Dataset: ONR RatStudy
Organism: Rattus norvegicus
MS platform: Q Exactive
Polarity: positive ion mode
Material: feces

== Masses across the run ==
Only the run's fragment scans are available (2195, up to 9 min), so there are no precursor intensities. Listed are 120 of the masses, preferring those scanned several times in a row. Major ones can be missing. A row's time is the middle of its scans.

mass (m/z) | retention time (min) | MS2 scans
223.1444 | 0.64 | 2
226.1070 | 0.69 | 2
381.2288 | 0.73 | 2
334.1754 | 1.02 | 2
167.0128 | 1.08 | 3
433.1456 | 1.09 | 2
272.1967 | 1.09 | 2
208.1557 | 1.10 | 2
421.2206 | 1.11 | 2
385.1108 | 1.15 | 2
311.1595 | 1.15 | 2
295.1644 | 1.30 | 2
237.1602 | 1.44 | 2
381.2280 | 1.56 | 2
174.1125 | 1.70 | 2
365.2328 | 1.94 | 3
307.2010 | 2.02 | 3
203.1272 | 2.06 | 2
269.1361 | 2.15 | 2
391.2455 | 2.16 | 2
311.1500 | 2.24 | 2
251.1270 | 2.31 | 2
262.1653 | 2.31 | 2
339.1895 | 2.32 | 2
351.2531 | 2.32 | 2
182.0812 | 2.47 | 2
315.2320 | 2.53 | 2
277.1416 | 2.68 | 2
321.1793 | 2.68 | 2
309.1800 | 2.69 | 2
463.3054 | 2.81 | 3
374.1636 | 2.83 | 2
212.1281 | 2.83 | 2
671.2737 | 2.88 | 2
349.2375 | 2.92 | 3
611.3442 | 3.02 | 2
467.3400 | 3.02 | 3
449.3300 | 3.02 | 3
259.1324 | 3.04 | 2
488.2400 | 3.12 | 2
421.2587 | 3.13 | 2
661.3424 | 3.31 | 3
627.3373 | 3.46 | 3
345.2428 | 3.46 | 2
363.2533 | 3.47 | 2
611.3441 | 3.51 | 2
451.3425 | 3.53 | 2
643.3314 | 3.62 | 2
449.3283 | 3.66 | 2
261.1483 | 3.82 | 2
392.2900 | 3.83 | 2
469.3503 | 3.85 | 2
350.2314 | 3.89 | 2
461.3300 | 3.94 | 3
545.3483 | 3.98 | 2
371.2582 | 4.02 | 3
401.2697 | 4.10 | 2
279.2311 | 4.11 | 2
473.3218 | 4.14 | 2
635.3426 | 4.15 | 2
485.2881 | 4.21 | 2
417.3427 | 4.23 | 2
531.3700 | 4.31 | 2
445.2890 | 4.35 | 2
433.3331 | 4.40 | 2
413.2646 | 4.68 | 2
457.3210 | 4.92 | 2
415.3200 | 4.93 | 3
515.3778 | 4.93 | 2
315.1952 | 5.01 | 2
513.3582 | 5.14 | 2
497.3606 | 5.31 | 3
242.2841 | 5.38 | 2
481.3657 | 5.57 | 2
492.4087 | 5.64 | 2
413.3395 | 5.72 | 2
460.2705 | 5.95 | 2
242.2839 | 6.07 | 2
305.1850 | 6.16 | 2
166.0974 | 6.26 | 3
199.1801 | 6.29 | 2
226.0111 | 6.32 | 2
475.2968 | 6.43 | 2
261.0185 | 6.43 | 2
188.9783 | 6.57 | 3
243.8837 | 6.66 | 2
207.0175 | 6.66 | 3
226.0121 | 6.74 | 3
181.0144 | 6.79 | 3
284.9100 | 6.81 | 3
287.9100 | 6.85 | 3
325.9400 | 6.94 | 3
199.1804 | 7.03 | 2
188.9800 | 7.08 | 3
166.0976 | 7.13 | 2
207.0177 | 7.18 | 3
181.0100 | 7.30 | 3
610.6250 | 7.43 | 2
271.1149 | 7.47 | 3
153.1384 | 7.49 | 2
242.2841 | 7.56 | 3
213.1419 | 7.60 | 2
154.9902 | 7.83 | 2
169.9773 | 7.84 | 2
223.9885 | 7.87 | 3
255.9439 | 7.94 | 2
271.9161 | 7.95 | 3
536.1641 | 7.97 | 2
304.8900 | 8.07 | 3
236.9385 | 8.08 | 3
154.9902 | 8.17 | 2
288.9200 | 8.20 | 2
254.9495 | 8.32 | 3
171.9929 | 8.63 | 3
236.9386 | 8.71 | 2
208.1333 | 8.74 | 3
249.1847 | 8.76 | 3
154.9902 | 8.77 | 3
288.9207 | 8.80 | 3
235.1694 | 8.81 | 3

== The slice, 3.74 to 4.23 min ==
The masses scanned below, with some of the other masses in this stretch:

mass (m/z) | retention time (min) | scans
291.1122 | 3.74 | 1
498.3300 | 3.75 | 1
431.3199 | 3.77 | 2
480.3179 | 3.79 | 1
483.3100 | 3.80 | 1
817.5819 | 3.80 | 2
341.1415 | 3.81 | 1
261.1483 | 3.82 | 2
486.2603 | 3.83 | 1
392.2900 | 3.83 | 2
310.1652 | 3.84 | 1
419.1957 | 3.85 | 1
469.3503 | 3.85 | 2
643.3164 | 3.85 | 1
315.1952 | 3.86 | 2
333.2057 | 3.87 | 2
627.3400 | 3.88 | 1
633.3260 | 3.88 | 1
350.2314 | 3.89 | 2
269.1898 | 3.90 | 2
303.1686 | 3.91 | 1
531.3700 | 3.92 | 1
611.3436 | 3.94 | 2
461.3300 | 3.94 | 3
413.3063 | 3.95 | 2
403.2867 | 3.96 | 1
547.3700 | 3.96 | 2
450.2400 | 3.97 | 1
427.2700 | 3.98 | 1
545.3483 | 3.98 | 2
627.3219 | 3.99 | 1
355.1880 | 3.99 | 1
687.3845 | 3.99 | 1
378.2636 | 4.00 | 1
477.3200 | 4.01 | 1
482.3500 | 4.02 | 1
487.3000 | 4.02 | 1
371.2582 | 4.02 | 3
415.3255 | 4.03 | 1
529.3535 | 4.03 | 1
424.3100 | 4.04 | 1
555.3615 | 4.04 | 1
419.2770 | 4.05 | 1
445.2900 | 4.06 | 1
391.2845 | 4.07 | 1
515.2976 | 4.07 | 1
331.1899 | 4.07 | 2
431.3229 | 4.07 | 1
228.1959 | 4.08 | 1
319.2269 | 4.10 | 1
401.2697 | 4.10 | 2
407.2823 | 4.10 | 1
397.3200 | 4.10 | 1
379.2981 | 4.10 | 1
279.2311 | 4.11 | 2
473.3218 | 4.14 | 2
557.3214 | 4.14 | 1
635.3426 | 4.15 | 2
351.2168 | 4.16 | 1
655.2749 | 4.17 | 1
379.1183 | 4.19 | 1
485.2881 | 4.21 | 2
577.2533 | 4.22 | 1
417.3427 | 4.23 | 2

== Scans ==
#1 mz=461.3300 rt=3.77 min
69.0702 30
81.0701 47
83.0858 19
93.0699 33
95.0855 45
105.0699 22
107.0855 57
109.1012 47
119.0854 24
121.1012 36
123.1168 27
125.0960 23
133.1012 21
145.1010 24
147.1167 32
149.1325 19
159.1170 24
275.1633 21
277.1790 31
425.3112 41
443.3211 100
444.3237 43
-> Formula candidates: C25H49O5S+ 0.53. If right, neutral C25H48O5S, [M+H]+. Assuming C25H49O5S+: assigned ions: 443.3211 C25H47O4S+, 425.3112 C25H45O3S+, 159.1170 C12H15+, 149.1325 C11H17+, 147.1167 C11H15+, 145.1010 C11H13+, 133.1012 C10H13+, 125.0960 C8H13O+, 123.1168 C9H15+, 119.0854 C9H11+, 109.1012 C8H13+, 107.0855 C8H11+, 105.0699 C8H9+, 95.0855 C7H11+, 93.0699 C7H9+, 83.0858 C6H11+, 81.0701 C6H9+, 69.0702 C5H9+. Losses from the precursor: H2O to 443.3211, 2 H2O to 425.3112.

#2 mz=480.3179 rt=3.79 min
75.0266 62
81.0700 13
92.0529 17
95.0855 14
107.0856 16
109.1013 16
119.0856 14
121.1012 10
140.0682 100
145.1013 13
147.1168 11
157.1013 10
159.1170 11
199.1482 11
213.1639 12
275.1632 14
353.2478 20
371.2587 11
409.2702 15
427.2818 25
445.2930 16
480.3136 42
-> Tentative composition C27H46NO4S+. A better scan would help confirm this. Confidence 0.73.
Fragment ions:
480.3136 C27H46NO4S+ precursor
371.2587 C24H35O3+
353.2478 C24H33O2+
275.1632 C17H23O3+
213.1639 C16H21+
199.1482 C15H19+
159.1170 C12H15+
157.1013 C12H13+
147.1168 C11H15+
145.1013 C11H13+
119.0856 C9H11+
109.1013 C8H13+
107.0856 C8H11+
95.0855 C7H11+
92.0529 C3H10NS+
81.0700 C6H9+
75.0266 C3H7S+

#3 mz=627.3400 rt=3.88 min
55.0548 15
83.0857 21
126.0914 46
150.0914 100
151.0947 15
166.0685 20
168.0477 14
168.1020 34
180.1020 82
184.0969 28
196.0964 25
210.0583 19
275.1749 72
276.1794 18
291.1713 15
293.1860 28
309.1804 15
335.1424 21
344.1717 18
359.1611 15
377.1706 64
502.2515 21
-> Likely formula C33H46N4O8 ([M+H]+, ion C33H47N4O8+). A better scan would help confirm this. Confidence 0.80.
Fragment ions:
502.2515 C26H36N3O7+
377.1706 C19H25N2O6+
359.1611 C19H23N2O5+
344.1717 C16H26NO7+
335.1424 C25H19O+
309.1804 C16H25N2O4+
293.1860 C16H25N2O3+
291.1713 C16H23N2O3+
275.1749 C16H23N2O2+
196.0964 C10H14NO3+
184.0969 C9H14NO3+
180.1020 C10H14NO2+
168.1020 C9H14NO2+
150.0914 C9H12NO+
126.0914 C7H12NO+
83.0857 C6H11+
55.0548 C4H7+

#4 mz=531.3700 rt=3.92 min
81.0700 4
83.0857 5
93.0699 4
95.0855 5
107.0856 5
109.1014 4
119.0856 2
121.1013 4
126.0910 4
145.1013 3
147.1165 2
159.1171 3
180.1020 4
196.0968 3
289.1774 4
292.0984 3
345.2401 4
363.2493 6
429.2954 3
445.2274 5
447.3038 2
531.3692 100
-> Tentative composition C32H51O6+. A better scan would help confirm this. Confidence 0.53.
Fragment ions:
531.3692 C32H51O6+ precursor
345.2401 C22H33O3+
159.1171 C12H15+
147.1165 C11H15+
145.1013 C11H13+
119.0856 C9H11+
109.1014 C8H13+
107.0856 C8H11+
95.0855 C7H11+
93.0699 C7H9+
83.0857 C6H11+
81.0700 C6H9+

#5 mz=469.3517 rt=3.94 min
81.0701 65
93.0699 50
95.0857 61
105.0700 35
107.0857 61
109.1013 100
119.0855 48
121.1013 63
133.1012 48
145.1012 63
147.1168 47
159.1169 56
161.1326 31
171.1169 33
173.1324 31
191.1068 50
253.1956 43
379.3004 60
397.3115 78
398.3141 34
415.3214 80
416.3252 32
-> Likely formula C27H48O6 ([M+H]+, ion C27H49O6+). Confidence 0.88. Likely class: Steroids and steroid derivatives.
Fragment ions:
415.3214 C27H43O3+
397.3115 C27H41O2+
379.3004 C27H39O+
253.1956 C19H25+
191.1068 C12H15O2+
173.1324 C13H17+
171.1169 C13H15+
161.1326 C12H17+
159.1169 C12H15+
147.1168 C11H15+
145.1012 C11H13+
133.1012 C10H13+
119.0855 C9H11+
109.1013 C8H13+
107.0857 C8H11+
105.0700 C8H9+
95.0857 C7H11+
93.0699 C7H9+
81.0701 C6H9+

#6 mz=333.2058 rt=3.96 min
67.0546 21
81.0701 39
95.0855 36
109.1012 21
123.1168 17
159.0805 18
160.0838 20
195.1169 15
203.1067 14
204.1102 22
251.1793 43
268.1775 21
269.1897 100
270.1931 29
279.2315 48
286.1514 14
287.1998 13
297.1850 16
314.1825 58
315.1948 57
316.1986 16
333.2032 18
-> Likely formula C20H28O4 ([M+H]+, ion C20H29O4+). Confidence 0.85.
Fragment ions:
333.2032 C20H29O4+ precursor
315.1948 C20H27O3+
297.1850 C20H25O2+
287.1998 C19H27O2+
269.1897 C19H25O+
251.1793 C19H23+
203.1067 C13H15O2+
159.0805 C11H11O+
123.1168 C9H15+
109.1012 C8H13+
95.0855 C7H11+
81.0701 C6H9+
67.0546 C5H7+

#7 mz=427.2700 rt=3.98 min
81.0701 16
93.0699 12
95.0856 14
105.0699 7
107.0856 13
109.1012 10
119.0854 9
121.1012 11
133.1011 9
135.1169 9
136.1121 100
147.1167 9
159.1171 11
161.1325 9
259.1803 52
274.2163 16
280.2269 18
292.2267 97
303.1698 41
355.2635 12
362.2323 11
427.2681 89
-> Fragments with one fitting formula: 161.1325 C12H17+, 159.1171 C12H15+, 147.1167 C11H15+, 136.1121 C9H14N+, 135.1169 C10H15+, 133.1011 C10H13+, 119.0854 C9H11+, 109.1012 C8H13+, 107.0856 C8H11+, 105.0699 C8H9+, 95.0856 C7H11+, 93.0699 C7H9+, 81.0701 C6H9+.

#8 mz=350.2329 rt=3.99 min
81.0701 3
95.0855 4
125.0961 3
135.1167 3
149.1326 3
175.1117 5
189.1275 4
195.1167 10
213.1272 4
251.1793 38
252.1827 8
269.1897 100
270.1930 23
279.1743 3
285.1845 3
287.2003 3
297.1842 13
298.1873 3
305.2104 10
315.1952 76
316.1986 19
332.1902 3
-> Comes out with scan 6, and together they fit one molecule, C20H28O4, as [M+H]+ there and [M+NH4]+ here. Tentatively CC(C)(O)c1ccc2c(c1)C(O)CC1C(C)(C(=O)O)CCCC21C or a related isomer (C20H28O4, [M+NH4]+). Confidence 0.65.
Fragment ions:
315.1952 C20H27O3+
305.2104 C19H29O3+
297.1842 C20H25O2+
269.1897 C19H25O+
251.1793 C19H23+
175.1117 C12H15O+
Candidates for C20H28O4 [M+NH4]+, with the chance of each:
CC(C)(O)c1ccc2c(c1)C(O)CC1C(C)(C(=O)O)CCCC21C 28%
CC(CO)c1ccc2c(c1)C(O)CC1C(C)(C(=O)O)CCCC21C 12%
1beta,7beta-Dihydroxydehydroabietic acid, CC(C)c1ccc2c(c1)C(O)CC1C(C)(C(=O)O)CCC(O)C21C 5%
CC(C)(O)c1ccc2c(c1)CCC1C(C)(C(=O)O)CCC(O)C21C 3%
CC(O)(CO)c1ccc2c(c1)CCC1C(C)(C(=O)O)CCCC21C 3%
not listed 49%

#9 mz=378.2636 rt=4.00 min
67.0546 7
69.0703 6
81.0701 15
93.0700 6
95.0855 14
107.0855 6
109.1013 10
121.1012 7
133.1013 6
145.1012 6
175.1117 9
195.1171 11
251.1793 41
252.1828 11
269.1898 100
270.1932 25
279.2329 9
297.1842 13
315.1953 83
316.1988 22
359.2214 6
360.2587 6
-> Likely formula C22H32O4 ([M+NH4]+, ion C22H36NO4+). Confidence 0.84.
Fragment ions:
315.1953 C20H27O3+
297.1842 C20H25O2+
279.2329 C18H31O2+
269.1898 C19H25O+
251.1793 C19H23+
195.1171 C15H15+
175.1117 C12H15O+
145.1012 C11H13+
133.1013 C10H13+
109.1013 C8H13+
107.0855 C8H11+
95.0855 C7H11+
93.0700 C7H9+
81.0701 C6H9+
69.0703 C5H9+
67.0546 C5H7+

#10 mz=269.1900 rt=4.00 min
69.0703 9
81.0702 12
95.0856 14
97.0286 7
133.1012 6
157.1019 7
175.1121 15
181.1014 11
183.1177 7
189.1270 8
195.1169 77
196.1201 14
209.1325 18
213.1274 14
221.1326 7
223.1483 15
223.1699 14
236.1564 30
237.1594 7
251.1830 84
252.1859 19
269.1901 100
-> The ion is C19H25O+. Confidence 1.00.
Fragment ions:
269.1901 C19H25O+ precursor
236.1564 C18H20+•
223.1483 C17H19+
221.1326 C17H17+
213.1274 C15H17O+
209.1325 C16H17+
195.1169 C15H15+
189.1270 C13H17O+
183.1177 C14H15+
181.1014 C14H13+
175.1121 C12H15O+
157.1019 C12H13+
133.1012 C10H13+
95.0856 C7H11+
81.0702 C6H9+
69.0703 C5H9+

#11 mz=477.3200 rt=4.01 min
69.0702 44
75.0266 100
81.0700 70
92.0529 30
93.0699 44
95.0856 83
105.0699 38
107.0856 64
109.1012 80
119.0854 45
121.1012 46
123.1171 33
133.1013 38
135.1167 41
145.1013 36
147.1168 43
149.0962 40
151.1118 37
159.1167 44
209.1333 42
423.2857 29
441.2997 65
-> The ion is C28H45O6+. Confidence 1.00.
Fragment ions:
441.2997 C28H41O4+
209.1333 C16H17+
159.1167 C12H15+
151.1118 C10H15O+
149.0962 C10H13O+
147.1168 C11H15+
145.1013 C11H13+
135.1167 C10H15+
133.1013 C10H13+
123.1171 C9H15+
119.0854 C9H11+
109.1012 C8H13+
107.0856 C8H11+
105.0699 C8H9+
95.0856 C7H11+
93.0699 C7H9+
81.0700 C6H9+
69.0702 C5H9+

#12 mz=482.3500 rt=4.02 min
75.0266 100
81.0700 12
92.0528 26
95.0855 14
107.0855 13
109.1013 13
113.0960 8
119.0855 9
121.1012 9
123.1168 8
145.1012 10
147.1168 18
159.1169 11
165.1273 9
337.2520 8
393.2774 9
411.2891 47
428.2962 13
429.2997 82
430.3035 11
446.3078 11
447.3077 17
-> Likely formula C27H44O6 ([M+NH4]+, ion C27H48NO6+). Confidence 0.80. Likely class: Steroids and steroid derivatives. A better scan would help confirm this.
Fragment ions:
447.3077 C27H43O5+
429.2997 C27H41O4+
411.2891 C27H39O3+
393.2774 C27H37O2+
337.2520 C24H33O+
165.1273 C11H17O+
159.1169 C12H15+
147.1168 C11H15+
145.1012 C11H13+
123.1168 C9H15+
119.0855 C9H11+
113.0960 C7H13O+
109.1013 C8H13+
107.0855 C8H11+
95.0855 C7H11+
81.0700 C6H9+

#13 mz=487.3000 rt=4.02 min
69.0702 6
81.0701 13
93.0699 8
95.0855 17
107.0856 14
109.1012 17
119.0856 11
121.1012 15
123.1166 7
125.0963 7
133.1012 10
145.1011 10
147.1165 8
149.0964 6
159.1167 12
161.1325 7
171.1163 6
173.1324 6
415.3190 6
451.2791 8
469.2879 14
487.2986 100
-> Formula candidates: C24H43N2O8+ 0.46; C28H43N2O3S+ 0.09. Losses from the precursor: H2O to 469.2879, 2 H2O to 451.2791. Fragments with one fitting formula: 173.1324 C13H17+, 161.1325 C12H17+, 159.1167 C12H15+, 147.1165 C11H15+, 145.1011 C11H13+, 133.1012 C10H13+, 123.1166 C9H15+, 119.0856 C9H11+, 109.1012 C8H13+, 107.0856 C8H11+, 95.0855 C7H11+, 93.0699 C7H9+, 81.0701 C6H9+, 69.0702 C5H9+.

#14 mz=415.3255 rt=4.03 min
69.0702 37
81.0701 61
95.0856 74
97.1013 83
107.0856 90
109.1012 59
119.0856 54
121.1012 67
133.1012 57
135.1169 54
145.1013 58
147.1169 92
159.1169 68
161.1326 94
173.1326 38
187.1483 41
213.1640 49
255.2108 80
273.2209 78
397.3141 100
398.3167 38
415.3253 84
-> Formula candidates: C24H47O3S+ 0.15. Losses from the precursor: H2O to 397.3141. Fragments with one fitting formula: 173.1326 C13H17+, 161.1326 C12H17+, 159.1169 C12H15+, 147.1169 C11H15+, 145.1013 C11H13+, 135.1169 C10H15+, 133.1012 C10H13+, 119.0856 C9H11+, 109.1012 C8H13+, 107.0856 C8H11+, 97.1013 C7H13+, 95.0856 C7H11+, 81.0701 C6H9+, 69.0702 C5H9+.

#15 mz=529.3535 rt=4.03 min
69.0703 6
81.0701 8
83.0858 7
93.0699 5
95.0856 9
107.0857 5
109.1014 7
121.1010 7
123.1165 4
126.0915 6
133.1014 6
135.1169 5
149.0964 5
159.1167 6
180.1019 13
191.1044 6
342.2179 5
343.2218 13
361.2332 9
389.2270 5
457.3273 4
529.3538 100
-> Likely formula C30H50O6 ([M+Na]+, ion C30H50NaO6+). Confidence 0.82.
Fragment ions:
529.3538 C30H50NaO6+ precursor
457.3273 C27H46NaO4+
361.2332 C20H34NaO4+
342.2179 C20H31NaO3+•
191.1044 C10H16NaO2+
159.1167 C12H15+
149.0964 C10H13O+
135.1169 C10H15+
133.1014 C10H13+
123.1165 C9H15+
109.1014 C8H13+
107.0857 C8H11+
95.0856 C7H11+
93.0699 C7H9+
83.0858 C6H11+
81.0701 C6H9+
69.0703 C5H9+

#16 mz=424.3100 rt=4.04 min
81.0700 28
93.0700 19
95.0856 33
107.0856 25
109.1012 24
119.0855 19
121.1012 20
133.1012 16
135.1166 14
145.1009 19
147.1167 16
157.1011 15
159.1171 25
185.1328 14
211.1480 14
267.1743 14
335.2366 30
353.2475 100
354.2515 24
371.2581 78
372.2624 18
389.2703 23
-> Fragments with one fitting formula: 159.1171 C12H15+, 157.1011 C12H13+, 147.1167 C11H15+, 145.1009 C11H13+, 135.1166 C10H15+, 133.1012 C10H13+, 119.0855 C9H11+, 109.1012 C8H13+, 107.0856 C8H11+, 95.0856 C7H11+, 93.0700 C7H9+, 81.0700 C6H9+.

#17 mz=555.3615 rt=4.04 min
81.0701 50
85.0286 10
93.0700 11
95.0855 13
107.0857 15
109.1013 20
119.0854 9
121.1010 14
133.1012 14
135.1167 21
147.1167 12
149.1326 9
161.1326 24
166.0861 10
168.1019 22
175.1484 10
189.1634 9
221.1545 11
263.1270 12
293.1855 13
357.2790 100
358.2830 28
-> Formula candidates: C29H51N2O8+ 0.09. Fragments with one fitting formula: 161.1326 C12H17+, 149.1326 C11H17+, 147.1167 C11H15+, 135.1167 C10H15+, 133.1012 C10H13+, 119.0854 C9H11+, 109.1013 C8H13+, 107.0857 C8H11+, 95.0855 C7H11+, 93.0700 C7H9+, 85.0286 C4H5O2+, 81.0701 C6H9+.

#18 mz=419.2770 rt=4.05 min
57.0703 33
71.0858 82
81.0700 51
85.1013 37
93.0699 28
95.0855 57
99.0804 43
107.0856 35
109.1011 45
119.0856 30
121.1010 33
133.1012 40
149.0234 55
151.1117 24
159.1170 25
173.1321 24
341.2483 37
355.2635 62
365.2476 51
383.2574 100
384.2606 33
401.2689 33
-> Tentative composition C25H39O5+. Another ion of the same compound would help confirm this. Confidence 0.83.
Fragment ions:
401.2689 C25H37O4+
383.2574 C25H35O3+
365.2476 C25H33O2+
355.2635 C24H35O2+
341.2483 C23H33O2+
173.1321 C13H17+
159.1170 C12H15+
151.1117 C10H15O+
149.0234 C8H5O3+
133.1012 C10H13+
119.0856 C9H11+
109.1011 C8H13+
107.0856 C8H11+
99.0804 C6H11O+
95.0855 C7H11+
93.0699 C7H9+
85.1013 C6H13+
81.0700 C6H9+
71.0858 C5H11+
57.0703 C4H9+

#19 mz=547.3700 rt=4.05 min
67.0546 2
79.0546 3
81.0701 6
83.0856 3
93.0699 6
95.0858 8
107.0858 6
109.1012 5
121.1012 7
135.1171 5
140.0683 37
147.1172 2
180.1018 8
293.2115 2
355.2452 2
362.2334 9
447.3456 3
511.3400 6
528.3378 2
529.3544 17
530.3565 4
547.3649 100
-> Fragments with one fitting formula: 147.1172 C11H15+, 135.1171 C10H15+, 109.1012 C8H13+, 107.0858 C8H11+, 95.0858 C7H11+, 93.0699 C7H9+, 83.0856 C6H11+, 81.0701 C6H9+, 79.0546 C6H7+, 67.0546 C5H7+.

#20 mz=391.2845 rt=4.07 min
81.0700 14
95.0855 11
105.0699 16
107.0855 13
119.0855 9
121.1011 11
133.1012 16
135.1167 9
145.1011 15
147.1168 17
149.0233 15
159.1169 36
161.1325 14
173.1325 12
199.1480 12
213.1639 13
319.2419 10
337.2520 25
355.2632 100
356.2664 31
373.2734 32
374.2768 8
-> Likely cholic acid, CC(CCC(=O)O)C1CCC2C3C(O)CC4CC(O)CCC4(C)C3CC(O)C12C or a close isomer (C24H40O5, [M+H-H2O]+). Confidence 0.74.
Fragment ions:
373.2734 C24H37O3+
355.2632 C24H35O2+
337.2520 C24H33O+
319.2419 C24H31+
213.1639 C16H21+
199.1480 C15H19+
173.1325 C13H17+
161.1325 C12H17+
159.1169 C12H15+
149.0233 C8H5O3+
147.1168 C11H15+
145.1011 C11H13+
135.1167 C10H15+
133.1012 C10H13+
119.0855 C9H11+
107.0855 C8H11+
105.0699 C8H9+
95.0855 C7H11+
81.0700 C6H9+
Candidates, with the chance of each:
cholic acid, CC(CCC(=O)O)C1CCC2C3C(O)CC4CC(O)CCC4(C)C3CC(O)C12C as [M+H-H2O]+ 35%
CC(CCC(=O)O)C1CCC2C3CCC4CC(O)CCC4(C)C34OC4CC12C as [M+H]+ 4%
3beta-Hydroxy-11-oxo-5beta-cholan-24-oic Acid, CC(CCC(=O)O)C1CCC2C3CCC4CC(O)CCC4(C)C3C(=O)CC12C as [M+H]+ 4%
CC(CCC(=O)O)C1CCC2C3C(O)CC4CC(O)CCC4(C)C3C(O)CC12C as [M+H-H2O]+ 4%
3alpha,12alpha,15alpha-Trihydroxy-5beta-cholan-24-oic Acid, CC(CCC(=O)O)C1CC(O)C2C3CCC4CC(O)CCC4(C)C3CC(O)C12C as [M+H-H2O]+ 4%
not listed 49%

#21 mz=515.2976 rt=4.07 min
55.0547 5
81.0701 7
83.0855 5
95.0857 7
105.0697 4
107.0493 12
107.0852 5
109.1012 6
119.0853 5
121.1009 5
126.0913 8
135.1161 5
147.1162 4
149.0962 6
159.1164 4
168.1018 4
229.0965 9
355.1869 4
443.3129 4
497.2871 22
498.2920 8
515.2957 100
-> Likely formula C28H44O7 ([M+Na]+, ion C28H44NaO7+). A better scan would help confirm this. Confidence 0.90.
Fragment ions:
515.2957 C28H44NaO7+ precursor
497.2871 C28H42NaO6+
355.1869 C20H28NaO4+
159.1164 C12H15+
149.0962 C10H13O+
147.1162 C11H15+
135.1161 C10H15+
119.0853 C9H11+
109.1012 C8H13+
107.0852 C8H11+
107.0493 C7H7O+
105.0697 C8H9+
95.0857 C7H11+
83.0855 C6H11+
81.0701 C6H9+
55.0547 C4H7+

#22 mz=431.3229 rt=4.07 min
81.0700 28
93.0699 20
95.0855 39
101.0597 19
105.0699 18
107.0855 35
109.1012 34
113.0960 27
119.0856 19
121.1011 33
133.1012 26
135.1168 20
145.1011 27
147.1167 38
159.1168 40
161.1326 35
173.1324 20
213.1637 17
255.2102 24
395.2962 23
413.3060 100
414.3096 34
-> Fragments with one fitting formula: 173.1324 C13H17+, 161.1326 C12H17+, 159.1168 C12H15+, 147.1167 C11H15+, 145.1011 C11H13+, 135.1168 C10H15+, 133.1012 C10H13+, 119.0856 C9H11+, 109.1012 C8H13+, 107.0855 C8H11+, 105.0699 C8H9+, 95.0855 C7H11+, 93.0699 C7H9+, 81.0700 C6H9+.

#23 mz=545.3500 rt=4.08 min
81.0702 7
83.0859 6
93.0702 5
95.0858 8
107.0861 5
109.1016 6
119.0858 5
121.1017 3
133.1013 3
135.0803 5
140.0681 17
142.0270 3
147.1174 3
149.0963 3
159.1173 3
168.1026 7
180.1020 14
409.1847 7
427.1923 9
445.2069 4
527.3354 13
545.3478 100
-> Tentative composition C32H49O7+. A better scan would help confirm this. Confidence 0.74.
Fragment ions:
545.3478 C32H49O7+ precursor
527.3354 C32H47O6+
159.1173 C12H15+
149.0963 C10H13O+
147.1174 C11H15+
142.0270 C6H6O4+•
135.0803 C9H11O+
133.1013 C10H13+
119.0858 C9H11+
109.1016 C8H13+
107.0861 C8H11+
95.0858 C7H11+
93.0702 C7H9+
83.0859 C6H11+
81.0702 C6H9+

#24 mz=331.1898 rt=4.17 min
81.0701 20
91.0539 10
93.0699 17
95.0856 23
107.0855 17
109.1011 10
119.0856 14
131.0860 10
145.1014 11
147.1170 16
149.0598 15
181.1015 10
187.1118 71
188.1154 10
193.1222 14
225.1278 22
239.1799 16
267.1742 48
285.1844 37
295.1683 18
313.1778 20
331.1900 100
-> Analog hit: a known compound | CC1(C(=O)O)CCCC2(C)C1CCC13CC(CCC21)C1(CO)OC31 | [M+H-H2O]+ | delta +13.9793 | +O -H2. That gives C20H27O4+. The link is tentative.
Fragment ions:
331.1900 C20H27O4+ precursor
313.1778 C20H25O3+
295.1683 C20H23O2+
285.1844 C19H25O2+
267.1742 C19H23O+
225.1278 C16H17O+
187.1118 C13H15O+
147.1170 C11H15+
145.1014 C11H13+
131.0860 C10H11+
119.0856 C9H11+
109.1011 C8H13+
107.0855 C8H11+
95.0856 C7H11+
93.0699 C7H9+
91.0539 C7H7+
81.0701 C6H9+

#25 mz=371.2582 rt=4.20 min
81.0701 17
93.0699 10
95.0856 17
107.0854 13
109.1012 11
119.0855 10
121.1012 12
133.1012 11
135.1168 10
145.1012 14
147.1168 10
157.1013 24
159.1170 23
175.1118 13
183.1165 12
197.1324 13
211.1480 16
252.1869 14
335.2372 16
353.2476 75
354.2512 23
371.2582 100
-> Likely formula C24H38O5 ([M+H-2H2O]+, ion C24H35O3+). Confidence 0.77. Likely class: Steroids and steroid derivatives.
Fragment ions:
371.2582 C24H35O3+ precursor
353.2476 C24H33O2+
335.2372 C24H31O+
252.1869 C19H24+•
211.1480 C16H19+
197.1324 C15H17+
183.1165 C14H15+
175.1118 C12H15O+
159.1170 C12H15+
157.1013 C12H13+
147.1168 C11H15+
145.1012 C11H13+
135.1168 C10H15+
133.1012 C10H13+
119.0855 C9H11+
109.1012 C8H13+
107.0854 C8H11+
95.0856 C7H11+
93.0699 C7H9+
81.0701 C6H9+
Candidates for C24H38O5 [M+H-2H2O]+, with the chance of each:
CC(CCC(=O)O)C1CCC2C3C(=CC(O)C12C)C1(C)CCC(O)CC1CC3O 12%
CC(CCC(=O)O)C1CCC2C3C(=O)C(O)C4CC(O)CCC4(C)C3CCC12C 10%
CC(CCC(=O)O)C1CCC2C3C(O)C=C4CC(O)CCC4(C)C3C(O)CC12C 3%
not listed 75%

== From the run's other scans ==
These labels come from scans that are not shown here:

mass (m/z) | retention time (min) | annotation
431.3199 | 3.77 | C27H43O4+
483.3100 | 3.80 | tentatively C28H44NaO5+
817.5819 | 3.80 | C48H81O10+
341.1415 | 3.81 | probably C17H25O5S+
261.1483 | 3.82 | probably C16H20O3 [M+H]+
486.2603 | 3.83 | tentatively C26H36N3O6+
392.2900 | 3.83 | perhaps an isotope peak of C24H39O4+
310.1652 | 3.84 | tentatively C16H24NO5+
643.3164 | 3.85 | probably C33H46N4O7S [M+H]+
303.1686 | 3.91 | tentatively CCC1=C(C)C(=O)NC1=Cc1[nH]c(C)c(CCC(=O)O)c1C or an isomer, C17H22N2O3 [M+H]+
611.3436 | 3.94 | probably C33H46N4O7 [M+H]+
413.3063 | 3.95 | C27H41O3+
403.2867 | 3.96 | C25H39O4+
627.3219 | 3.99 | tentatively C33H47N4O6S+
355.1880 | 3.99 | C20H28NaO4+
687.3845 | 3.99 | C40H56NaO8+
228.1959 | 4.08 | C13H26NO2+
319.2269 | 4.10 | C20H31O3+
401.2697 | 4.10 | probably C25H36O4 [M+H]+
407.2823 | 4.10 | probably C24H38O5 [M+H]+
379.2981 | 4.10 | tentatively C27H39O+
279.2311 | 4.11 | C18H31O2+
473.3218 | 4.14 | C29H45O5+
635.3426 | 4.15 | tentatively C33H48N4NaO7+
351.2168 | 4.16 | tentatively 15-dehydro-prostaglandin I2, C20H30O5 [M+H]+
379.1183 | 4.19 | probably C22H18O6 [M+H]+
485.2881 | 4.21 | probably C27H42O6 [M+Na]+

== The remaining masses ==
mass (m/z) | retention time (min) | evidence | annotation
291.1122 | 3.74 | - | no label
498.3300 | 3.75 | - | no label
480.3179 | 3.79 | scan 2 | tentatively C27H46NO4S+
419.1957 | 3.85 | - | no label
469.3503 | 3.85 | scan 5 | probably C27H48O6 [M+H]+
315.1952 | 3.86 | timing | probably [M+H-H2O]+ of the molecule that gives 350.2314 (C20H28O4)
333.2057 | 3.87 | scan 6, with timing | probably [M+H]+ of the molecule that gives 350.2314 (C20H28O4)
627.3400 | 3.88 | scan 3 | probably C33H46N4O8 [M+H]+
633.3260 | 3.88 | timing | probably [M+Na]+ of the molecule that gives 611.3436 (C33H46N4O7)
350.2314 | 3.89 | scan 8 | tentatively CC(C)(O)c1ccc2c(c1)C(O)CC1C(C)(C(=O)O)CCCC21C or an isomer, C20H28O4 [M+NH4]+
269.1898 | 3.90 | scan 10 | C19H25O+
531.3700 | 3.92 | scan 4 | tentatively C32H51O6+
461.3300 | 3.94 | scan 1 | no label
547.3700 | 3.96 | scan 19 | no label
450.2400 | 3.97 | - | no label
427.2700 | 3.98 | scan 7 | no label
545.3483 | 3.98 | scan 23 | tentatively C32H49O7+
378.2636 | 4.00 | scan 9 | probably C22H32O4 [M+NH4]+
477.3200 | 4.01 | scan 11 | C28H45O6+
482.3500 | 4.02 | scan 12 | probably C27H44O6 [M+NH4]+
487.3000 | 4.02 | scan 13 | no label
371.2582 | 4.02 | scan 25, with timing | probably [M+H-2H2O]+ of the molecule that gives 407.2823 (C24H38O5)
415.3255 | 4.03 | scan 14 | no label
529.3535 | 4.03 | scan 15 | probably C30H50O6 [M+Na]+
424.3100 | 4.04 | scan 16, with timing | probably [M+NH4]+ of the molecule that gives 407.2823 (C24H38O5)
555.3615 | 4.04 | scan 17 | no label
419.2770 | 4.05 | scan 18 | tentatively C25H39O5+
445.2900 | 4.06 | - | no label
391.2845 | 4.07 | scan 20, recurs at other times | likely cholic acid or an isomer, C24H40O5 [M+H-H2O]+ (perhaps background, or a peak's tail)
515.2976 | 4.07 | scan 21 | probably C28H44O7 [M+Na]+
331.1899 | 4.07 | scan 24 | C20H27O4+
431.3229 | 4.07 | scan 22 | no label
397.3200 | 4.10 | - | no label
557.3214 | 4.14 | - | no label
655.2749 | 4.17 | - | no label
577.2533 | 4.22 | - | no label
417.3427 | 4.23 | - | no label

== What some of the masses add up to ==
- At 3.89 min, 3 masses probably come from one molecule, tentatively CC(C)(O)c1ccc2c(c1)C(O)CC1C(C)(C(=O)O)CCCC21C or an isomer (C20H28O4): 350.2314 [M+NH4]+, 333.2057 [M+H]+ and 315.1952 [M+H-H2O]+.
- At 3.94 min, 2 masses probably come from one molecule, C33H46N4O7: 611.3436 [M+H]+ and 633.3260 [M+Na]+.
- At 4.10 min, 3 masses probably come from one molecule, C24H38O5: 407.2823 [M+H]+, 424.3100 [M+NH4]+ and 371.2582 [M+H-2H2O]+.